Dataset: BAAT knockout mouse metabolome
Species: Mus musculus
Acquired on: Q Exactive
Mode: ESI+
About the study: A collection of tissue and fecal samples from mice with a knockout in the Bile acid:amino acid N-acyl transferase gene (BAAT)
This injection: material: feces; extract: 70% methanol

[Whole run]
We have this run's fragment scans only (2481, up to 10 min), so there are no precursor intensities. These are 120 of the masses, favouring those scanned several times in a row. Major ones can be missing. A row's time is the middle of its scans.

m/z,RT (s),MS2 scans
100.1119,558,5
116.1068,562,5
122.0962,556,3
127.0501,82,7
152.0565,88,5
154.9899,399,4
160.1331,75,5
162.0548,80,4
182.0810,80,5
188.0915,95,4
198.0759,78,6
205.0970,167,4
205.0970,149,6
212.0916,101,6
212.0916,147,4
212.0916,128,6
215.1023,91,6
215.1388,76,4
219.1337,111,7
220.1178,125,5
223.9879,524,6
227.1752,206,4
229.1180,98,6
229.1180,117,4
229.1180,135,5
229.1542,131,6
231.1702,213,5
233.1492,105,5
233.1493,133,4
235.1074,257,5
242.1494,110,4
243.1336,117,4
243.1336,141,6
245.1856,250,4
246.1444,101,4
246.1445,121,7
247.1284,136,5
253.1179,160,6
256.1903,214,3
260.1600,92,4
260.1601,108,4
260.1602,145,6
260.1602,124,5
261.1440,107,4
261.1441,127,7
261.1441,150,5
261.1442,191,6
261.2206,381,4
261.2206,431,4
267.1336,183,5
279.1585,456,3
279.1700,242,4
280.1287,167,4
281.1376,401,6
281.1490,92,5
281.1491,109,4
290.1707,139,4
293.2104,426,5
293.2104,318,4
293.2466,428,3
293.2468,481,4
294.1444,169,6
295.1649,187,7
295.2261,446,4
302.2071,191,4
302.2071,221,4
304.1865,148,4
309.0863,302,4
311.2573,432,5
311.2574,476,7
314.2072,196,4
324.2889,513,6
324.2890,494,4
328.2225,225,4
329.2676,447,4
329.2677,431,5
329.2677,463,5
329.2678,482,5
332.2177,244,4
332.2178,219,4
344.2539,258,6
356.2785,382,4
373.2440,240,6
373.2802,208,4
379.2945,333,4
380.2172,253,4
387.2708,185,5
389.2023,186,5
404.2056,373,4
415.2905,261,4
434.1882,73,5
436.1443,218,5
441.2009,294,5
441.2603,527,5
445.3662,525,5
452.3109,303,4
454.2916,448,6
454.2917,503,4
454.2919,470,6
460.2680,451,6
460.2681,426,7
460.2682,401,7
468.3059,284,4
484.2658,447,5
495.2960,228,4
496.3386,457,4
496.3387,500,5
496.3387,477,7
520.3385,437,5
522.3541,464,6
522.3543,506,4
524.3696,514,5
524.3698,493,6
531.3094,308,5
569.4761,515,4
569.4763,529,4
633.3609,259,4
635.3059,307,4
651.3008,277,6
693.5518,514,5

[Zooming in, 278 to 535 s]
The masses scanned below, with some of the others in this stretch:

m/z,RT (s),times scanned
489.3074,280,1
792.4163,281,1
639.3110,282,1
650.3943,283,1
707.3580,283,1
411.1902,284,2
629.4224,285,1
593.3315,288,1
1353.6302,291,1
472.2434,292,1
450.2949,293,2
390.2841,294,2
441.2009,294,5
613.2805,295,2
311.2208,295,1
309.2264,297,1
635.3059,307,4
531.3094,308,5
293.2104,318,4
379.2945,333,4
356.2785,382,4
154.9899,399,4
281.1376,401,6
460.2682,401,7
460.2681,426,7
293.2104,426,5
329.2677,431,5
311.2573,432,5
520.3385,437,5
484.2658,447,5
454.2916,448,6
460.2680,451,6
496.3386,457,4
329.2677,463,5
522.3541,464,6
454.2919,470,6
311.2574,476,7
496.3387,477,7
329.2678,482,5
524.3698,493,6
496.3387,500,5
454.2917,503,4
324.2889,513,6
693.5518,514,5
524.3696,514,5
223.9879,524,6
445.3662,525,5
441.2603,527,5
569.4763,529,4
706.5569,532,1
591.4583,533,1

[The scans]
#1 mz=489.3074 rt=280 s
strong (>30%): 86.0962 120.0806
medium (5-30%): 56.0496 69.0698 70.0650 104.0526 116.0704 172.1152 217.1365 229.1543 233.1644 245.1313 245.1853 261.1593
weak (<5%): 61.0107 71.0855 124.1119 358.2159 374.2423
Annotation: Likely formula C26H40N4O5 ([M+H]+, ion C26H41N4O5+). This scan alone may not settle the call.
Peak assignments: m/z 56.0496 C3H6N+; m/z 69.0698 C5H9+; m/z 70.0650 C4H8N+; m/z 86.0962 C5H12N+; m/z 116.0704 C5H10NO2+; m/z 120.0806 C8H10N+; m/z 229.1543 C11H21N2O3+; m/z 233.1644 C14H21N2O+; m/z 245.1313 C19H17+; m/z 245.1853 C12H25N2O3+; m/z 261.1593 C15H21N2O2+; m/z 358.2159 C25H28NO+; m/z 374.2423 C21H32N3O3+ (loss of C5H9NO2)

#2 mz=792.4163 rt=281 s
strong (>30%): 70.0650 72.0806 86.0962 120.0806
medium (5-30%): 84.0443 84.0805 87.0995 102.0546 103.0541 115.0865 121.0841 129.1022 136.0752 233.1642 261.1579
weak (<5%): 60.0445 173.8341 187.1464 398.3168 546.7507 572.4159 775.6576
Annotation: Low-mass fragments fit 136.0752 C8H10NO+, 129.1022 C6H13N2O+, 120.0806 C8H10N+, 115.0865 C5H11N2O+, 103.0541 C8H7+, 102.0546 C4H8NO2+, 86.0962 C5H12N+, 84.0805 C5H10N+, 84.0443 C4H6NO+, 72.0806 C4H10N+, 70.0650 C4H8N+. Possible markers: 120.0806 (phenylalanine immonium), 86.0962 (leucine or isoleucine immonium), 70.0650 (proline immonium).

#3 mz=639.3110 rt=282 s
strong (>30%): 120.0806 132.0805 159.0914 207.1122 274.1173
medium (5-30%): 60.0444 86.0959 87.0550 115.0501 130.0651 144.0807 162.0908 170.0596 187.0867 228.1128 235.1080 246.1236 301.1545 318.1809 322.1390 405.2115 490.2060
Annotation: Low-mass fragments fit 159.0914 C10H11N2+, 144.0807 C10H10N+, 132.0805 C9H10N+, 130.0651 C9H8N+, 120.0806 C8H10N+, 115.0501 C4H7N2O2+, 87.0550 C3H7N2O+, 86.0959 C5H12N+, 60.0444 C2H6NO+. Possible markers: 159.0914 (tryptophan immonium), 130.0651 (indole methylene), 120.0806 (phenylalanine immonium).

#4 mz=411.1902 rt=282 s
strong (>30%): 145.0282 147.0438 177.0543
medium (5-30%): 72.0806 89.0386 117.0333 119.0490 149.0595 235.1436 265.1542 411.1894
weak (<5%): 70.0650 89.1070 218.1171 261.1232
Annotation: Likely COc1cc(C=CC(=O)NCCCCNC(=O)C=Cc2ccc(O)cc2)ccc1O (C23H26N2O5, [M+H]+). Class: Cinnamic acids and derivatives.
Peak assignments: m/z 72.0806 C4H10N+; m/z 89.0386 C7H5+; m/z 89.1070 C4H13N2+; m/z 117.0333 C8H5O+; m/z 119.0490 C8H7O+ (piece *C=Cc1ccc(O)cc1); m/z 145.0282 C9H5O2+; m/z 147.0438 C9H7O2+ coumaroyl acylium; m/z 149.0595 C9H9O2+; m/z 177.0543 C10H9O3+ feruloyl acylium; m/z 218.1171 C13H16NO2+ (piece *CCCCNC(=O)C=Cc1ccc(O)cc1); m/z 235.1436 C13H19N2O2+ (piece *NCCCCNC(=O)C=Cc1ccc(O)cc1); m/z 265.1542 C14H21N2O3+ (loss of C9H6O2); m/z 411.1894 C23H27N2O5+ (precursor)
Possible structures for C23H26N2O5 [M+H]+ (probability): COc1cc(C=CC(=O)NCCCCNC(=O)C=Cc2ccc(O)cc2)ccc1O, p=0.73; Coumaroyl feruloylputrescine, COc1cc(C=CC(=O)N(CCCCN)C(=O)C=Cc2ccc(O)cc2)ccc1O, p=0.04; something else, p=0.23

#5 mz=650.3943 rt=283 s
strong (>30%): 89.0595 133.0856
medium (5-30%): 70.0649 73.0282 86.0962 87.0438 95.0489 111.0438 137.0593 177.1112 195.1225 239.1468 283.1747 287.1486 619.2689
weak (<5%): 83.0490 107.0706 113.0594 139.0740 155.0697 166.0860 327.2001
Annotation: Likely formula C28H56O15 ([M+NH4]+, ion C28H60NO15+).
Peak assignments: m/z 73.0282 C3H5O2+; m/z 87.0438 C4H7O2+; m/z 89.0595 C4H9O2+; m/z 95.0489 C6H7O+; m/z 107.0706 C4H11O3+; m/z 111.0438 C6H7O2+; m/z 113.0594 C6H9O2+; m/z 133.0856 C6H13O3+; m/z 137.0593 C8H9O2+; m/z 155.0697 C8H11O3+; m/z 177.1112 C8H17O4+; m/z 195.1225 C8H19O5+; m/z 283.1747 C12H27O7+; m/z 287.1486 C14H23O6+
Possible structures (probability): COC(=O)CCOCCOCCOCCOCCOCCOCCOCCOCCOCCOCCOCCOCCO as [M+NH4]+, p=0.24; CC(=O)OCCOCCOCCOCCOCCOCCOCCOCCOCCOCCOCCOCCOCCO as [M+NH4]+, p=0.09; NOCCOCCOCCOCCOCCOCCOCCOCCOCCOCCOCCOCCOCCOCCO as [M+H]+, p=0.07; O=CCOCCOCCOCCOCCOCCOCCOCCOCCOCCOCCOCCOCCOCCO as [M+NH4]+ (in silico), p=0.03; something else, p=0.57

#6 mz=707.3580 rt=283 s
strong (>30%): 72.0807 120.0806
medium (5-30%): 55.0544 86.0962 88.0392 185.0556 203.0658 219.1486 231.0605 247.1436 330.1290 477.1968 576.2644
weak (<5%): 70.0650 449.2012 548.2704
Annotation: Likely formula C33H50N6O11 ([M+H]+, ion C33H51N6O11+). This scan alone may not settle the call.
Peak assignments: m/z 55.0544 C4H7+; m/z 72.0807 C4H10N+; m/z 86.0962 C5H12N+; m/z 88.0392 C3H6NO2+; m/z 120.0806 C8H10N+; m/z 185.0556 C7H9N2O4+; m/z 203.0658 C7H11N2O5+; m/z 219.1486 C13H19N2O+; m/z 231.0605 C8H11N2O6+; m/z 247.1436 C14H19N2O2+; m/z 330.1290 C13H20N3O7+; m/z 477.1968 C22H29N4O8+; m/z 548.2704 C26H38N5O8+ (loss of C7H13NO3); m/z 576.2644 C27H38N5O9+ (loss of C6H13NO2)

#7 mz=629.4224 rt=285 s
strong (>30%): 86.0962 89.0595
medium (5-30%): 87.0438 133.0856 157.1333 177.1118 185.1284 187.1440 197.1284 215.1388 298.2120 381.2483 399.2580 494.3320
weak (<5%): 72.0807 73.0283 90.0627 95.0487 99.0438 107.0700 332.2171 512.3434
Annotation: Likely formula C30H56N6O8 ([M+H]+, ion C30H57N6O8+). This scan alone may not settle the call.
Peak assignments: m/z 72.0807 C4H10N+; m/z 73.0283 C3H5O2+; m/z 86.0962 C5H12N+; m/z 87.0438 C4H7O2+; m/z 157.1333 C8H17N2O+; m/z 185.1284 C9H17N2O2+; m/z 187.1440 C9H19N2O2+; m/z 197.1284 C10H17N2O2+; m/z 215.1388 C10H19N2O3+; m/z 298.2120 C15H28N3O3+; m/z 332.2171 C15H30N3O5+; m/z 399.2580 C19H35N4O5+; m/z 494.3320 C25H44N5O5+ (loss of C5H13NO3)

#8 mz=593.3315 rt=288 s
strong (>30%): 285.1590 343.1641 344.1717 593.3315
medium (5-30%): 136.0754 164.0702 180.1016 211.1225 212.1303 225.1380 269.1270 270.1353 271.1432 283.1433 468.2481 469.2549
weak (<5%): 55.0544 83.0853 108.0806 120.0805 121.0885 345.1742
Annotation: Likely formula C33H44N4O6 ([M+H]+, ion C33H45N4O6+). Class: Tetrapyrroles and derivatives.
Peak assignments: m/z 83.0853 C6H11+; m/z 136.0754 C8H10NO+; m/z 164.0702 C9H10NO2+; m/z 180.1016 C10H14NO2+; m/z 211.1225 C14H15N2+; m/z 212.1303 C14H16N2+•; m/z 225.1380 C15H17N2+; m/z 269.1270 C16H17N2O2+; m/z 270.1353 C16H18N2O2+•; m/z 271.1432 C16H19N2O2+; m/z 283.1433 C17H19N2O2+; m/z 285.1590 C17H21N2O2+; m/z 343.1641 C19H23N2O4+; m/z 344.1717 C19H24N2O4+•; m/z 468.2481 C26H34N3O5+ (loss of C7H11NO); m/z 593.3315 C33H45N4O6+ (precursor)
Possible structures for C33H44N4O6 [M+H]+ (probability): CCC1=C(C)C(CC2=NC(=Cc3[nH]c(CC4NC(=O)C(C)C4CC)c(C)c3CCC(=O)O)C(CCC(=O)O)=C2C)NC1=O (in silico), p=0.17; something else, p=0.83

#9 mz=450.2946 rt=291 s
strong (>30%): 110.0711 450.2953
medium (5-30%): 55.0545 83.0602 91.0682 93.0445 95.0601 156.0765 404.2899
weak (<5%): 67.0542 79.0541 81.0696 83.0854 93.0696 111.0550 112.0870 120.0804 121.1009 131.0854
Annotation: Likely formula C24H39N3O5 ([M+H]+, ion C24H40N3O5+). Class: Carboxylic acids and derivatives.
Peak assignments: m/z 55.0545 C4H7+; m/z 83.0602 C4H7N2+; m/z 93.0445 C5H5N2+; m/z 95.0601 C5H7N2+; m/z 110.0711 C5H8N3+; m/z 156.0765 C6H10N3O2+; m/z 404.2899 C23H38N3O3+ (loss of CH2O2); m/z 450.2953 C24H40N3O5+ (precursor)

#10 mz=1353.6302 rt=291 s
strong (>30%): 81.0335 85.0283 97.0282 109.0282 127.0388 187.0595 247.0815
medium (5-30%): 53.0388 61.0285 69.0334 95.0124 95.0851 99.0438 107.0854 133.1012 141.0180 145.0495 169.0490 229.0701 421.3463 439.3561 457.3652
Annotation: Likely formula C63H100O31 ([M+H]+, ion C63H101O31+).
Peak assignments: m/z 53.0388 C4H5+; m/z 61.0285 C2H5O2+; m/z 69.0334 C4H5O+; m/z 81.0335 C5H5O+; m/z 85.0283 C4H5O2+; m/z 95.0124 C5H3O2+; m/z 95.0851 C7H11+; m/z 97.0282 C5H5O2+; m/z 99.0438 C5H7O2+; m/z 107.0854 C8H11+; m/z 109.0282 C6H5O2+; m/z 127.0388 C6H7O3+; m/z 133.1012 C10H13+; m/z 141.0180 C6H5O4+; m/z 145.0495 C6H9O4+; m/z 169.0490 C8H9O4+; m/z 187.0595 C8H11O5+; m/z 229.0701 C10H13O6+; m/z 247.0815 C10H15O7+; m/z 421.3463 C30H45O+; m/z 439.3561 C30H47O2+; m/z 457.3652 C30H49O3+

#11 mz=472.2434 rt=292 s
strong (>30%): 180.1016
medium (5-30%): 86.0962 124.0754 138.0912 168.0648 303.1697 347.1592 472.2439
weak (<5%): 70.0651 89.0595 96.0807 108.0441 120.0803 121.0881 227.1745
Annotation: Ion formula probably C25H34N3O6+. This ion alone may not settle the call.
Peak assignments: m/z 86.0962 C5H12N+; m/z 108.0441 C6H6NO+; m/z 124.0754 C7H10NO+; m/z 138.0912 C8H12NO+; m/z 168.0648 C8H10NO3+; m/z 180.1016 C10H14NO2+; m/z 303.1697 C17H23N2O3+ (loss of C8H11NO3); m/z 347.1592 C18H23N2O5+ (loss of C7H11NO); m/z 472.2439 C25H34N3O6+ (precursor)

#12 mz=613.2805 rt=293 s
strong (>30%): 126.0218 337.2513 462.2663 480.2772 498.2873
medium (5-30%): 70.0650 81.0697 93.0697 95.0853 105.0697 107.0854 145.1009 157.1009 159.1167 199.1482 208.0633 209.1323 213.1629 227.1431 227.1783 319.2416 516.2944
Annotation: Ion formula C26H49N2O10S2+; adduct and structure open. Class: Steroids and steroid derivatives.
Peak assignments: m/z 70.0650 C4H8N+; m/z 81.0697 C6H9+; m/z 93.0697 C7H9+; m/z 95.0853 C7H11+; m/z 105.0697 C8H9+; m/z 107.0854 C8H11+; m/z 126.0218 C2H8NO3S+; m/z 145.1009 C11H13+; m/z 157.1009 C12H13+; m/z 159.1167 C12H15+; m/z 199.1482 C15H19+; m/z 208.0633 C7H14NO4S+; m/z 213.1629 C16H21+; m/z 227.1431 C16H19O+; m/z 227.1783 C17H23+

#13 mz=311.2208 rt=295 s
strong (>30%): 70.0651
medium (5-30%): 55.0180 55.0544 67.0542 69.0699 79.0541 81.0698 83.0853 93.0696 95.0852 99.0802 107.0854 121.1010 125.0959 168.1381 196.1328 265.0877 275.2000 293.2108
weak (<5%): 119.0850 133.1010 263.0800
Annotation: Losses from the precursor: H2O to 293.2108. Low-mass fragments fit 125.0959 C8H13O+, 121.1010 C9H13+, 107.0854 C8H11+, 99.0802 C6H11O+, 95.0852 C7H11+, 93.0696 C7H9+, 83.0853 C6H11+, 81.0698 C6H9+, 79.0541 C6H7+, 70.0651 C4H8N+, 69.0699 C5H9+, 67.0542 C5H7+, 55.0544 C4H7+, 55.0180 C3H3O+. Possible markers: 70.0651 (proline immonium).

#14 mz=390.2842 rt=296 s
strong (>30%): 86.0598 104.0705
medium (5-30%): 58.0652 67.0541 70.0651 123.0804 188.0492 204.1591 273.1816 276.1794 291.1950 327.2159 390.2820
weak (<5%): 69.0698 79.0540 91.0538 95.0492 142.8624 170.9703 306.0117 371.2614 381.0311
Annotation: Ion formula probably C20H40NO6+. This scan alone may not settle the call.
Peak assignments: m/z 58.0652 C3H8N+; m/z 67.0541 C5H7+; m/z 69.0698 C5H9+; m/z 70.0651 C4H8N+; m/z 79.0540 C6H7+; m/z 86.0598 C4H8NO+; m/z 91.0538 C7H7+; m/z 95.0492 C6H7O+; m/z 104.0705 C4H10NO2+; m/z 123.0804 C8H11O+; m/z 204.1591 C10H22NO3+ (loss of C10H18O3); m/z 276.1794 C13H26NO5+ (loss of C7H14O); m/z 291.1950 C18H27O3+; m/z 327.2159 C18H31O5+; m/z 390.2820 C20H40NO6+ (precursor)

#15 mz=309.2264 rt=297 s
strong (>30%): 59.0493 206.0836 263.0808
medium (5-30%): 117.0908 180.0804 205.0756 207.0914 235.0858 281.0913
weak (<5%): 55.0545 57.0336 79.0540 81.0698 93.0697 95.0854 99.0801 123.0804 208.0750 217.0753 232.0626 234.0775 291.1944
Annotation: Ion formula probably C15H33O6+. Some main peaks are unassigned, so the spectrum may be mixed.

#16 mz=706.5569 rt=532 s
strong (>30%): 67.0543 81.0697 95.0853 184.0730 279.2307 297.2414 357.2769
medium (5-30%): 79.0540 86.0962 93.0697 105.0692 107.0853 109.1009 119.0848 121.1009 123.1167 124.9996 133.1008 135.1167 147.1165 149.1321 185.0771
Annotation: Low-mass fragments fit 149.1321 C11H17+, 147.1165 C11H15+, 135.1167 C10H15+, 133.1008 C10H13+, 123.1167 C9H15+, 121.1009 C9H13+, 119.0848 C9H11+, 109.1009 C8H13+, 107.0853 C8H11+, 105.0692 C8H9+, 95.0853 C7H11+, 93.0697 C7H9+, 86.0962 C5H12N+, 81.0697 C6H9+, 79.0540 C6H7+, 67.0543 C5H7+.

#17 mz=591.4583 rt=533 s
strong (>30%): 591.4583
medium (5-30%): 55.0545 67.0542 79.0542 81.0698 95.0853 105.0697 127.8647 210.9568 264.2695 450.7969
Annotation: Ion formula probably C34H64NaO6+. This scan alone may not settle the call.
Peak assignments: m/z 55.0545 C4H7+; m/z 67.0542 C5H7+; m/z 79.0542 C6H7+; m/z 81.0698 C6H9+; m/z 95.0853 C7H11+; m/z 105.0697 C8H9+; m/z 591.4583 C34H64NaO6+ (precursor)

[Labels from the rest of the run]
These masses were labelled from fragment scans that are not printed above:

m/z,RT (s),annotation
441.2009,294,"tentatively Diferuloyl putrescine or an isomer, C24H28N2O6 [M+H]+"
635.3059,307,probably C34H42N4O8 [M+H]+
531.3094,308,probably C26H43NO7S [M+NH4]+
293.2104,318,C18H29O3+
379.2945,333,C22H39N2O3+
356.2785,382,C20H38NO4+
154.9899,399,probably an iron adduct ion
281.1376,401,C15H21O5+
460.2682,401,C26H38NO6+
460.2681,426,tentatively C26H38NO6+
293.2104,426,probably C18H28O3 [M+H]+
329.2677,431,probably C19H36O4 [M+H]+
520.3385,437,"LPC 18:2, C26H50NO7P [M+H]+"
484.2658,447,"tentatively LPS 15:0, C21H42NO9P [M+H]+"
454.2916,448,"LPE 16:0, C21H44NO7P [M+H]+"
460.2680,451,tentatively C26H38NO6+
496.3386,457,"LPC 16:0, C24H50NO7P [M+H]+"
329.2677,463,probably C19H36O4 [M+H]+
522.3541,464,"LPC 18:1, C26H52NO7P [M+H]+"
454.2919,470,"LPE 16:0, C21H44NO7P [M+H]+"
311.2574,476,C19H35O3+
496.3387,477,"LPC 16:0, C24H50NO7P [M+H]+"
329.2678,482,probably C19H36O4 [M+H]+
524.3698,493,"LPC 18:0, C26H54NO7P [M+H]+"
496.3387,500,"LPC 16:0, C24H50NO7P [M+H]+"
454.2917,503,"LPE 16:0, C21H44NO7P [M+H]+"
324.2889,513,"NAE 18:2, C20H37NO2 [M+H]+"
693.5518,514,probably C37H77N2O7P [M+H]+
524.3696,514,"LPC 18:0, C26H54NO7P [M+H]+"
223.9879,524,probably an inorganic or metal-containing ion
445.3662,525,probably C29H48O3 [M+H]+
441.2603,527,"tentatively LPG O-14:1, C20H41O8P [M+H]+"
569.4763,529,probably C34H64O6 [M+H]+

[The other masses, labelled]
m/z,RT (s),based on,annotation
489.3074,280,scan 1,probably C26H40N4O5 [M+H]+
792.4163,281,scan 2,unknown
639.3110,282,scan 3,unknown
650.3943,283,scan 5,probably C28H56O15 [M+NH4]+
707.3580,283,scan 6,probably C33H50N6O11 [M+H]+
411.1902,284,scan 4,"likely COc1cc(C=CC(=O)NCCCCNC(=O)C=Cc2ccc(O)cc2)ccc1O, C23H26N2O5 [M+H]+"
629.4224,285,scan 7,probably C30H56N6O8 [M+H]+
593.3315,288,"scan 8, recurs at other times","probably C33H44N4O6 [M+H]+ (perhaps background, or a peak's tail)"
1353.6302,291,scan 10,probably C63H100O31 [M+H]+
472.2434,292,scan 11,tentatively C25H34N3O6+
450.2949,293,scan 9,probably C24H39N3O5 [M+H]+
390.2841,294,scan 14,tentatively C20H40NO6+
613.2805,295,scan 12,C26H49N2O10S2+
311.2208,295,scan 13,unknown
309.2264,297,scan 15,tentatively C15H33O6+ (the spectrum may be mixed)
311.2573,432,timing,probably [M+H-H2O]+ of the molecule that gives 329.2677 (C19H36O4)
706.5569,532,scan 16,unknown
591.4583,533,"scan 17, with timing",probably [M+Na]+ of the molecule that gives 569.4763 (C34H64O6)

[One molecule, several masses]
- At 431 s, 2 masses probably come from one molecule, C19H36O4: 329.2677 [M+H]+ and 311.2573 [M+H-H2O]+.
- At 529 s, 2 masses probably come from one molecule, C34H64O6: 569.4763 [M+H]+ and 591.4583 [M+Na]+.